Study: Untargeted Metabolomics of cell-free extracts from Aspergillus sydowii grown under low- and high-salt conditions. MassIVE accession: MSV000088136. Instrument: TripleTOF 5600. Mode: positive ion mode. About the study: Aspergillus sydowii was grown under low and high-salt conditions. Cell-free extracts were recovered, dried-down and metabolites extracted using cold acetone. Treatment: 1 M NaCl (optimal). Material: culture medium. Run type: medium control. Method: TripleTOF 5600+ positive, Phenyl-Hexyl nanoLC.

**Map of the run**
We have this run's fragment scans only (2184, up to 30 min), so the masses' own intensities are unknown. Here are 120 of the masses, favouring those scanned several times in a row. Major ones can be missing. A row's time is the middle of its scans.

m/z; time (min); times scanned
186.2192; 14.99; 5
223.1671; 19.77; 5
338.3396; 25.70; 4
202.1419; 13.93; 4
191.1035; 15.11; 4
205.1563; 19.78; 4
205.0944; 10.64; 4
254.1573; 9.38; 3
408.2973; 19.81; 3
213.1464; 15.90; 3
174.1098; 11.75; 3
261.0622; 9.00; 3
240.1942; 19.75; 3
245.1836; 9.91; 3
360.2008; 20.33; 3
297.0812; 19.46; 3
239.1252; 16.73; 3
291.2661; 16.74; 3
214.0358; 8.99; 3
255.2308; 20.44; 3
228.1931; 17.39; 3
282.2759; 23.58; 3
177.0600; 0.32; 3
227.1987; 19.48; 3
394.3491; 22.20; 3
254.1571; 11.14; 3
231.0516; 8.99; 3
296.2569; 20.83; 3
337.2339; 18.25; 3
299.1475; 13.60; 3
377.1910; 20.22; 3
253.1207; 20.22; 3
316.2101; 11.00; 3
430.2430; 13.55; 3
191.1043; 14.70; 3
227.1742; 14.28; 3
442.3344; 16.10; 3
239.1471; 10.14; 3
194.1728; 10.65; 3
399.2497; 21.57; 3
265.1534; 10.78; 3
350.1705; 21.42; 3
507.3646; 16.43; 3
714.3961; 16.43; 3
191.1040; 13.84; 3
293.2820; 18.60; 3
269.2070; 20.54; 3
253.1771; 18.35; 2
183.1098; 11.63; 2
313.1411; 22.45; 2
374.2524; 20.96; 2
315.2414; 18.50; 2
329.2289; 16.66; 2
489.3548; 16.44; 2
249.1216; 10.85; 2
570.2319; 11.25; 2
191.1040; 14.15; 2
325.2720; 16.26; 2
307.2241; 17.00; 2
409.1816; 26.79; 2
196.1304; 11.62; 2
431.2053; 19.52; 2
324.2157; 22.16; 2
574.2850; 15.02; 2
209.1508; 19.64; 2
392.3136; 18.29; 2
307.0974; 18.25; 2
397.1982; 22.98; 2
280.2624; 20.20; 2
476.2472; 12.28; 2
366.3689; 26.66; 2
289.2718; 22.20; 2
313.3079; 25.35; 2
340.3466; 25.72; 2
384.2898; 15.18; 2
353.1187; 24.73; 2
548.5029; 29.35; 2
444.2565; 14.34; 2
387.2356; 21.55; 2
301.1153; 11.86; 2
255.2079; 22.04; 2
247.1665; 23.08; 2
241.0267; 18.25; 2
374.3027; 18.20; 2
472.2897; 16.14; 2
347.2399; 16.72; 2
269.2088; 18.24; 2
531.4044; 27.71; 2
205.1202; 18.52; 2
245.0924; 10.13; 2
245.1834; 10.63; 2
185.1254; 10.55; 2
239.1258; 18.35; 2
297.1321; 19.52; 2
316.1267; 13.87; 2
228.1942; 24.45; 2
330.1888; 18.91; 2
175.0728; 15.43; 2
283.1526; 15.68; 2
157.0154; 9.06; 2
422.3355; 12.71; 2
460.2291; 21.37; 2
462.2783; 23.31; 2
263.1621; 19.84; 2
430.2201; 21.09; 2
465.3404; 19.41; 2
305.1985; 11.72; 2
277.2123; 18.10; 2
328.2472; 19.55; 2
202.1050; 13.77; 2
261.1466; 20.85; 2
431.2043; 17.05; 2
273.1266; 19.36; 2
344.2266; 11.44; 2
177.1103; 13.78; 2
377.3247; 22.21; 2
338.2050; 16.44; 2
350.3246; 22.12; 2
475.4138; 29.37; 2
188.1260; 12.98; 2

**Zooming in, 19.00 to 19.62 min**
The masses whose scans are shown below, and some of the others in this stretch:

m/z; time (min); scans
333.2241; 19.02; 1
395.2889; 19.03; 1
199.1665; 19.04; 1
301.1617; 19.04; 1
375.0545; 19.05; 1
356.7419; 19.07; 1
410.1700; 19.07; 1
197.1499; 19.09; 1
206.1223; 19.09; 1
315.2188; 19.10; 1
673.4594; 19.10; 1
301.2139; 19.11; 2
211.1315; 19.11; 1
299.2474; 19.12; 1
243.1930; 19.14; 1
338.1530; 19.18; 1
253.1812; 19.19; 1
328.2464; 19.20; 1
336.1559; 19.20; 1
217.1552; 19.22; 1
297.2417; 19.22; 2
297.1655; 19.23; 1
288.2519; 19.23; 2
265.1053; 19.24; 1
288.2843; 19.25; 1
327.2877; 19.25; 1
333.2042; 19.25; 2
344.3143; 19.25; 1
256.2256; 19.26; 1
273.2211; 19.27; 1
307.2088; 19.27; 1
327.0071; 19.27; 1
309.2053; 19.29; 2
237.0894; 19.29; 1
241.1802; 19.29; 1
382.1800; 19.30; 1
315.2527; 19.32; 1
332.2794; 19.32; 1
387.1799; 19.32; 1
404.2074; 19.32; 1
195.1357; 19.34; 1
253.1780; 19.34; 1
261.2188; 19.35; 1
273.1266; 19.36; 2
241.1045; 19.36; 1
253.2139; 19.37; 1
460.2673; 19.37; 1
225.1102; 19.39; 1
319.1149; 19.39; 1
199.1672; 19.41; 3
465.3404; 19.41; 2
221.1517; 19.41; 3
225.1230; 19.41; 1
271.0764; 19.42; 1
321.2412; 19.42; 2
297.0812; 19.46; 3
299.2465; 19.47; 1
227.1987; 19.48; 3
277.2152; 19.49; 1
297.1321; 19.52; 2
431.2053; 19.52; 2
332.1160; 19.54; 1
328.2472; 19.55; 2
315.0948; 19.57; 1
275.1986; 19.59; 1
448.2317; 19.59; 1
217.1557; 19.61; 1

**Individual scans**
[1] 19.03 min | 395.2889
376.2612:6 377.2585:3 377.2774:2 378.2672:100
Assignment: Precursor loses NH3 to 378.2672. Ranked ion formulas (unconfirmed): C22H39N2O4+ 0.74. The first would be C22H38N2O4 as [M+H]+.

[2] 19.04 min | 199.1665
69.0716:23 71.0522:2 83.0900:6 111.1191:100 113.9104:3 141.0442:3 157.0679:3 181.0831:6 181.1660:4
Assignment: Ion formula probably C12H23O2+. A better scan would help confirm this. Much of the strong signal is not assigned to this ion.

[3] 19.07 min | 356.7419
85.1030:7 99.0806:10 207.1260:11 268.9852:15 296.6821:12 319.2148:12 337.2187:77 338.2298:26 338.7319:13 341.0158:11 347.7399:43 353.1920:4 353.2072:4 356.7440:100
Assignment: Precursor loses H2O to 338.7319. Small ions: 85.1030 C6H13+.

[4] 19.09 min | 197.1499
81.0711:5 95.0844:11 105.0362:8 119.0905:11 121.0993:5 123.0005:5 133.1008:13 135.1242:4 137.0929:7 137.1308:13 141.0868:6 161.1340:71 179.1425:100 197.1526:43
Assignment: C12H21O2+; most likely C12H20O2 as [M+H]+. No structure assigned.
Candidates for C12H20O2 [M+H]+, with the chance of each:
4-butyl-3-pentylideneoxetan-2-one, CCCCC=C1C(=O)OC1CCCC, p=0.07
6-Dodecen-4-olide, CCCCCC=CCC1CCC(=O)O1, p=0.04
something else, p=0.89
Peak assignments:
m/z 81.0711 C6H9+
m/z 95.0844 C7H11+
m/z 133.1008 C10H13+
m/z 161.1340 C12H17+
m/z 179.1425 C12H19O+
m/z 197.1526 C12H21O2+ (precursor)

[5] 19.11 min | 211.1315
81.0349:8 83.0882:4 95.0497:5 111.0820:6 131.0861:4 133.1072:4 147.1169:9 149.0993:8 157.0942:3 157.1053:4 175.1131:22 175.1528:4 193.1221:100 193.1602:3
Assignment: The ion is C12H19O3+.
Peak assignments:
m/z 81.0349 C5H5O+
m/z 95.0497 C6H7O+
m/z 111.0820 C7H11O+
m/z 131.0861 C10H11+
m/z 147.1169 C11H15+
m/z 175.1131 C12H15O+
m/z 193.1221 C12H17O2+

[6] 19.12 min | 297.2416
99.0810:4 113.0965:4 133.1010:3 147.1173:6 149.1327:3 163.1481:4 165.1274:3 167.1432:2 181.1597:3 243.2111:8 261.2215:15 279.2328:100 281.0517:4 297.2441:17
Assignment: C18H33O3+; most likely C18H32O3 as [M+H]+. No structure assigned.
Peak assignments:
m/z 99.0810 C6H11O+
m/z 113.0965 C7H13O+
m/z 147.1173 C11H15+
m/z 243.2111 C18H27+
m/z 261.2215 C18H29O+
m/z 279.2328 C18H31O2+
m/z 297.2441 C18H33O3+ (precursor)

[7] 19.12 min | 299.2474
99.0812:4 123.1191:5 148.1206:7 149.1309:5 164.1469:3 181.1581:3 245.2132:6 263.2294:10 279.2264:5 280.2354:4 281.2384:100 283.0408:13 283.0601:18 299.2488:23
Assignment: Ion formula probably C18H33O3+. The selected precursor is its M+2 isotope peak.

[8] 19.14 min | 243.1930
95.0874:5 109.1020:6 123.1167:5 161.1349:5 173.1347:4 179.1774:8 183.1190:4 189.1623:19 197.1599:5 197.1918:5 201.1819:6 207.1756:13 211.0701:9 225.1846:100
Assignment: C14H27O3+; most likely C14H26O3 as [M+H]+. No structure assigned. Likely class: Fatty Acyls.
Peak assignments:
m/z 95.0874 C7H11+
m/z 109.1020 C8H13+
m/z 123.1167 C9H15+
m/z 197.1918 C13H25O+
m/z 207.1756 C14H23O+
m/z 225.1846 C14H25O2+

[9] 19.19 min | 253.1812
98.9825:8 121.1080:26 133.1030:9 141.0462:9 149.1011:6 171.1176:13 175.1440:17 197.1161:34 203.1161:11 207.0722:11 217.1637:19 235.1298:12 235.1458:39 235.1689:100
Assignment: C15H25O3+; most likely C15H24O3 as [M+H]+. No structure assigned. A better scan would help confirm this.
Peak assignments:
m/z 133.1030 C10H13+
m/z 171.1176 C13H15+
m/z 197.1161 C11H17O3+
m/z 235.1689 C15H23O2+

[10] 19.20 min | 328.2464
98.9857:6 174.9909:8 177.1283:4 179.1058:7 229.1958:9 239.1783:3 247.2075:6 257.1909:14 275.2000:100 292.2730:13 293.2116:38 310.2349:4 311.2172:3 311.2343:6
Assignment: C18H34NO4+; most likely C18H30O4 as [M+NH4]+. No structure assigned.
Peak assignments:
m/z 179.1058 C11H15O2+
m/z 229.1958 C17H25+
m/z 247.2075 C17H27O+
m/z 257.1909 C18H25O+
m/z 275.2000 C18H27O2+
m/z 293.2116 C18H29O3+

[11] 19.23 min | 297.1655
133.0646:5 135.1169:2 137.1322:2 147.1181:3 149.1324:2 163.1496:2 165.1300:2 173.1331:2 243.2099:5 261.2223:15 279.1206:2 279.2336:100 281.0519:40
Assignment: Ion formula probably C16H25O5+. The call may need more than this one scan. Much of the strong signal is not assigned to this ion.

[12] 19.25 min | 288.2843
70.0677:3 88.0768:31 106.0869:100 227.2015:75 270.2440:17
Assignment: The ion is C17H38NO2+.

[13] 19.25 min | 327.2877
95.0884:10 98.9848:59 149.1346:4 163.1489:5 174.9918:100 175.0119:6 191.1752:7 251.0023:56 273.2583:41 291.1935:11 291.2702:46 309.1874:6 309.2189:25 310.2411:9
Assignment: Ion formula probably C20H39O3+. This ion alone may not settle the call. Much of the strong signal is not assigned to this ion.

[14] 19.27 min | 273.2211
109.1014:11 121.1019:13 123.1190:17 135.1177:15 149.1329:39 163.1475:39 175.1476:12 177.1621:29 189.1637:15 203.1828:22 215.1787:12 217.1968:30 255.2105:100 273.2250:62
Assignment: The ion is C19H29O+. Likely class: Steroids and steroid derivatives.
Peak assignments:
m/z 109.1014 C8H13+
m/z 121.1019 C9H13+
m/z 123.1190 C9H15+
m/z 135.1177 C10H15+
m/z 149.1329 C11H17+
m/z 163.1475 C12H19+
m/z 175.1476 C13H19+
m/z 189.1637 C14H21+
m/z 215.1787 C16H23+
m/z 217.1968 C16H25+
m/z 255.2105 C19H27+
m/z 273.2250 C19H29O+ (precursor)

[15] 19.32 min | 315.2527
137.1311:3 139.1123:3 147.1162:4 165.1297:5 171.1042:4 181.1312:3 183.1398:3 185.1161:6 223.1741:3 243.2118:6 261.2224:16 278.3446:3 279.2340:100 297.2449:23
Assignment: The ion is C18H35O4+.
Peak assignments:
m/z 147.1162 C11H15+
m/z 165.1297 C11H17O+
m/z 185.1161 C10H17O3+
m/z 243.2118 C18H27+
m/z 261.2224 C18H29O+
m/z 279.2340 C18H31O2+
m/z 297.2449 C18H33O3+

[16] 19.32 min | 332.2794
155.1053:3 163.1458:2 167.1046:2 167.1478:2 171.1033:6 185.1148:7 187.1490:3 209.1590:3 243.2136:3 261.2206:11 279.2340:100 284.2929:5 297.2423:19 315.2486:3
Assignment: C18H38NO4+; most likely C18H34O4 as [M+NH4]+. No structure assigned.
Peak assignments:
m/z 171.1033 C9H15O3+
m/z 261.2206 C18H29O+
m/z 279.2340 C18H31O2+
m/z 297.2423 C18H33O3+

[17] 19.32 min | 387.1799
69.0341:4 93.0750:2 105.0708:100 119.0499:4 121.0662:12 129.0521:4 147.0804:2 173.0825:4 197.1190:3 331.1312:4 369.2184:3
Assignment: C22H27O6+; most likely C22H26O6 as [M+H]+. No structure assigned.
Candidates for C22H26O6 [M+H]+, with the chance of each:
Cc1ccc(C2OC3COC(c4ccc(C)cc4)OC3C(C(O)CO)O2)cc1, p=0.51
Cc1ccc(C2OCC(C3OC(c4ccc(C)cc4)OC3C(O)CO)O2)cc1, p=0.05
Cc1ccc(C2OCC(C(O)C(O)C3COC(c4ccc(C)cc4)O3)O2)cc1, p=0.04
something else, p=0.40
Peak assignments:
m/z 105.0708 C8H9+
m/z 119.0499 C8H7O+
m/z 121.0662 C8H9O+
m/z 173.0825 C8H13O4+

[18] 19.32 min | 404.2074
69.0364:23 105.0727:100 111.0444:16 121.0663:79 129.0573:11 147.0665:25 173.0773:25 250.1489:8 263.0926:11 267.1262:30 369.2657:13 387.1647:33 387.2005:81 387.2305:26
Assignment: Elutes with scan 17, and the two masses fit one molecule, C22H26O6, as [M+H]+ there and [M+NH4]+ here. The ion is then C22H30NO6+.

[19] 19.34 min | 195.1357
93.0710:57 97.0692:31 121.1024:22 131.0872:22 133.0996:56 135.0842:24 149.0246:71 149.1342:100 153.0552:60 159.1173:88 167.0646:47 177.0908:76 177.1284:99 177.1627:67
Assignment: The ion is C12H19O2+.

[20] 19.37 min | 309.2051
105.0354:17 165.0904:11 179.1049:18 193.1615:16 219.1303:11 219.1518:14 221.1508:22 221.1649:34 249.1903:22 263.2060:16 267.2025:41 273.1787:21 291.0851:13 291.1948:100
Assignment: Ion formula probably C18H29O4+.

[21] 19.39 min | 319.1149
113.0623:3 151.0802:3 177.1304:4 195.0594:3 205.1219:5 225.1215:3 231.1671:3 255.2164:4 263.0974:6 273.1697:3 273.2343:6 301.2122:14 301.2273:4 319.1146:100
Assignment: Ion formula probably C15H20NaO6+. This ion alone may not settle the call.

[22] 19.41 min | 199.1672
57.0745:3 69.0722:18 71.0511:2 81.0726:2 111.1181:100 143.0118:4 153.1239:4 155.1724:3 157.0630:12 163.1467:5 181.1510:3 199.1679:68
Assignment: Ion formula probably C12H23O2+. A better scan would help confirm this.
Peak assignments:
m/z 111.1181 C8H15+
m/z 199.1679 C12H23O2+ (precursor)

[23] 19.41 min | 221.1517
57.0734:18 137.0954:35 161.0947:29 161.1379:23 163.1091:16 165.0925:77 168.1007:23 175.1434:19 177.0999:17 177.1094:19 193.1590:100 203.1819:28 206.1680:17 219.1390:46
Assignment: Precursor loses CO to 193.1590, C4H8 to 165.0925. Ranked ion formulas (unconfirmed): C14H21O2+ 0.75. If C14H21O2+: fragment formulas: 193.1590 C13H21O+, 165.0925 C10H13O2+, 137.0954 C9H13O+.

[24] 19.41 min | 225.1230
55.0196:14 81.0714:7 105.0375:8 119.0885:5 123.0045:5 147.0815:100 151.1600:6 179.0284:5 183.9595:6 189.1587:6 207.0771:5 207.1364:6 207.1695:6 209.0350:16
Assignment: Small ions: 81.0714 C6H9+, 55.0196 C3H3O+. Ranked ion formulas (unconfirmed): C11H17N2O3+ 0.15.

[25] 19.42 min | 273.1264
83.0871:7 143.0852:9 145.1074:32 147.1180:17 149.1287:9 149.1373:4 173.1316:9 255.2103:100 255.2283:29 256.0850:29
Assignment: Small ions: 147.1180 C11H15+, 83.0871 C6H11+.

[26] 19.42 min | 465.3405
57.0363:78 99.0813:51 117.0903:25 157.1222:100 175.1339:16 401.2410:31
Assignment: Ion formula probably C24H49O8+. Likely class: Organooxygen compounds.
Peak assignments:
m/z 99.0813 C6H11O+
m/z 117.0903 C6H13O2+
m/z 157.1222 C9H17O2+
m/z 175.1339 C9H19O3+

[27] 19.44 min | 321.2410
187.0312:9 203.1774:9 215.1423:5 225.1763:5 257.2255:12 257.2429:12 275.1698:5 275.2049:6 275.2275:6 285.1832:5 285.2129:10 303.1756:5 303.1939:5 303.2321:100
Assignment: Precursor loses H2O to 303.2321, CH2O2 + H2O to 257.2255. Ranked ion formulas (unconfirmed): C20H33O3+ 0.64. The first would be C20H32O3 as [M+H]+. If C20H33O3+: fragments: 303.2321 C20H31O2+, 257.2255 C19H29+.

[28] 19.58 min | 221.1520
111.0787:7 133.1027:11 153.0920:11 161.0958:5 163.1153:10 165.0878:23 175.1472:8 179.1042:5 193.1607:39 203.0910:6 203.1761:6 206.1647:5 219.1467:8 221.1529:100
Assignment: C14H21O2+; most likely C14H20O2 as [M+H]+. No structure assigned. A better scan would help confirm this.
Candidates for C14H20O2 [M+H]+, with the chance of each:
2,6-Di-tert-butyl-1,4-benzoquinone, CC(C)(C)C1=CC(=O)C=C(C(C)(C)C)C1=O, p=0.05
CC1(C)CCCC2(C)C(=O)C(C=O)=CCC12, p=0.05
3,5-Di-tert-butyl-o-benzoquinone, CC(C)(C)C1=CC(=O)C(=O)C(C(C)(C)C)=C1, p=0.03
something else, p=0.87
Peak assignments:
m/z 133.1027 C10H13+
m/z 153.0920 C9H13O2+
m/z 161.0958 C11H13O+
m/z 175.1472 C13H19+
m/z 193.1607 C13H21O+
m/z 221.1529 C14H21O2+ (precursor)

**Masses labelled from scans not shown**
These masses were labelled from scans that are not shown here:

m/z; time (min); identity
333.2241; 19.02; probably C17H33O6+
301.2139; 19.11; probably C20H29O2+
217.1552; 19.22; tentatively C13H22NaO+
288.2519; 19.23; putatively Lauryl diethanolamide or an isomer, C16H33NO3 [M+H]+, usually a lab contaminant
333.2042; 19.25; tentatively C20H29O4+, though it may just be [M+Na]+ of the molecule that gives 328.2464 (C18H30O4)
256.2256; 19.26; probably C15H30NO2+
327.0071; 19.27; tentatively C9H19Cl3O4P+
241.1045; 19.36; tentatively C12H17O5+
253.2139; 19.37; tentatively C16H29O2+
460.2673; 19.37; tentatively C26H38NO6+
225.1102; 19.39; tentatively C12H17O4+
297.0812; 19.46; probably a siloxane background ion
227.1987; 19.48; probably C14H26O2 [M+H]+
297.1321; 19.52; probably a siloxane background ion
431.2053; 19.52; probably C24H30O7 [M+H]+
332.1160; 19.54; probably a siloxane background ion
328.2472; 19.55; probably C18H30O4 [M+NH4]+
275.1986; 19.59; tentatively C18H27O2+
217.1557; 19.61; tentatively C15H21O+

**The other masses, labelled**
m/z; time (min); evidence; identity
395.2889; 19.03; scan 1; unassigned
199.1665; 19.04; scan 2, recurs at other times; tentatively C12H23O2+ (the spectrum may be mixed) (perhaps background, or a peak's tail)
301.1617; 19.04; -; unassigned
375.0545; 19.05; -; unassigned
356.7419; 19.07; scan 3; unassigned
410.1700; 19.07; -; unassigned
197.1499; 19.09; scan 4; probably C12H20O2 [M+H]+
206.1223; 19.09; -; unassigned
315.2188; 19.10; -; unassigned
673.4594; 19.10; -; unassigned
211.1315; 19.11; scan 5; C12H19O3+
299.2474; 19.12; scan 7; perhaps an isotope peak of C18H33O3+
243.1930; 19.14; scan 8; probably C14H26O3 [M+H]+
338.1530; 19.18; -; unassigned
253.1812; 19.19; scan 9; probably C15H24O3 [M+H]+
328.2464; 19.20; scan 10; probably C18H30O4 [M+NH4]+
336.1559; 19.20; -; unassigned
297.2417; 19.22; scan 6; probably C18H32O3 [M+H]+
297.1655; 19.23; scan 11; tentatively C16H25O5+ (the spectrum may be mixed)
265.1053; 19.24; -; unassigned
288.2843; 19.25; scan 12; C17H38NO2+
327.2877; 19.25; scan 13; tentatively C20H39O3+ (the spectrum may be mixed)
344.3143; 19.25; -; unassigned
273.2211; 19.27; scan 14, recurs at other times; C19H29O+ (perhaps background, or a peak's tail)
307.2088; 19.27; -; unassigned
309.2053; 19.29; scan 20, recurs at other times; tentatively C18H29O4+ (perhaps background, or a peak's tail)
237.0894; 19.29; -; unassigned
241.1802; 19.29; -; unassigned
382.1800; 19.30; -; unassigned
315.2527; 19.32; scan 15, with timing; probably [M+H]+ of the molecule that gives 332.2794 (C18H34O4)
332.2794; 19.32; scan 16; probably C18H34O4 [M+NH4]+
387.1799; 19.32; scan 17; probably C22H26O6 [M+H]+
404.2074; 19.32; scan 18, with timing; probably [M+NH4]+ of the molecule that gives 387.1799 (C22H26O6)
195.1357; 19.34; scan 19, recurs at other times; probably C12H19O2+ (perhaps background, or a peak's tail)
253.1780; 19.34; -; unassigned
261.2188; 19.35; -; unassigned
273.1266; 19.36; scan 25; unassigned
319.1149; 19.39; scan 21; tentatively C15H20NaO6+
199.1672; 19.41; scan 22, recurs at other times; tentatively C12H23O2+ (perhaps background, or a peak's tail)
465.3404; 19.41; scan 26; tentatively C24H49O8+
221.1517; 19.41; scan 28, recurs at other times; probably C14H20O2 [M+H]+ (perhaps background, or a peak's tail)
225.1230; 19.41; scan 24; unassigned
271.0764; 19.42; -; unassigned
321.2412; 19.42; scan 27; unassigned
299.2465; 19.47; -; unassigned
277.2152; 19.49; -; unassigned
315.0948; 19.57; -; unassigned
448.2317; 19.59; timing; probably [M+NH4]+ of the molecule that gives 431.2053 (C24H30O7)

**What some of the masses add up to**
- At 19.32 min, 2 masses probably come from one molecule, C18H34O4: 332.2794 [M+NH4]+ and 315.2527 [M+H]+.
- At 19.32 min, 2 masses probably come from one molecule, C22H26O6: 387.1799 [M+H]+ and 404.2074 [M+NH4]+.
- At 19.52 min, 2 masses probably come from one molecule, C24H30O7: 431.2053 [M+H]+ and 448.2317 [M+NH4]+.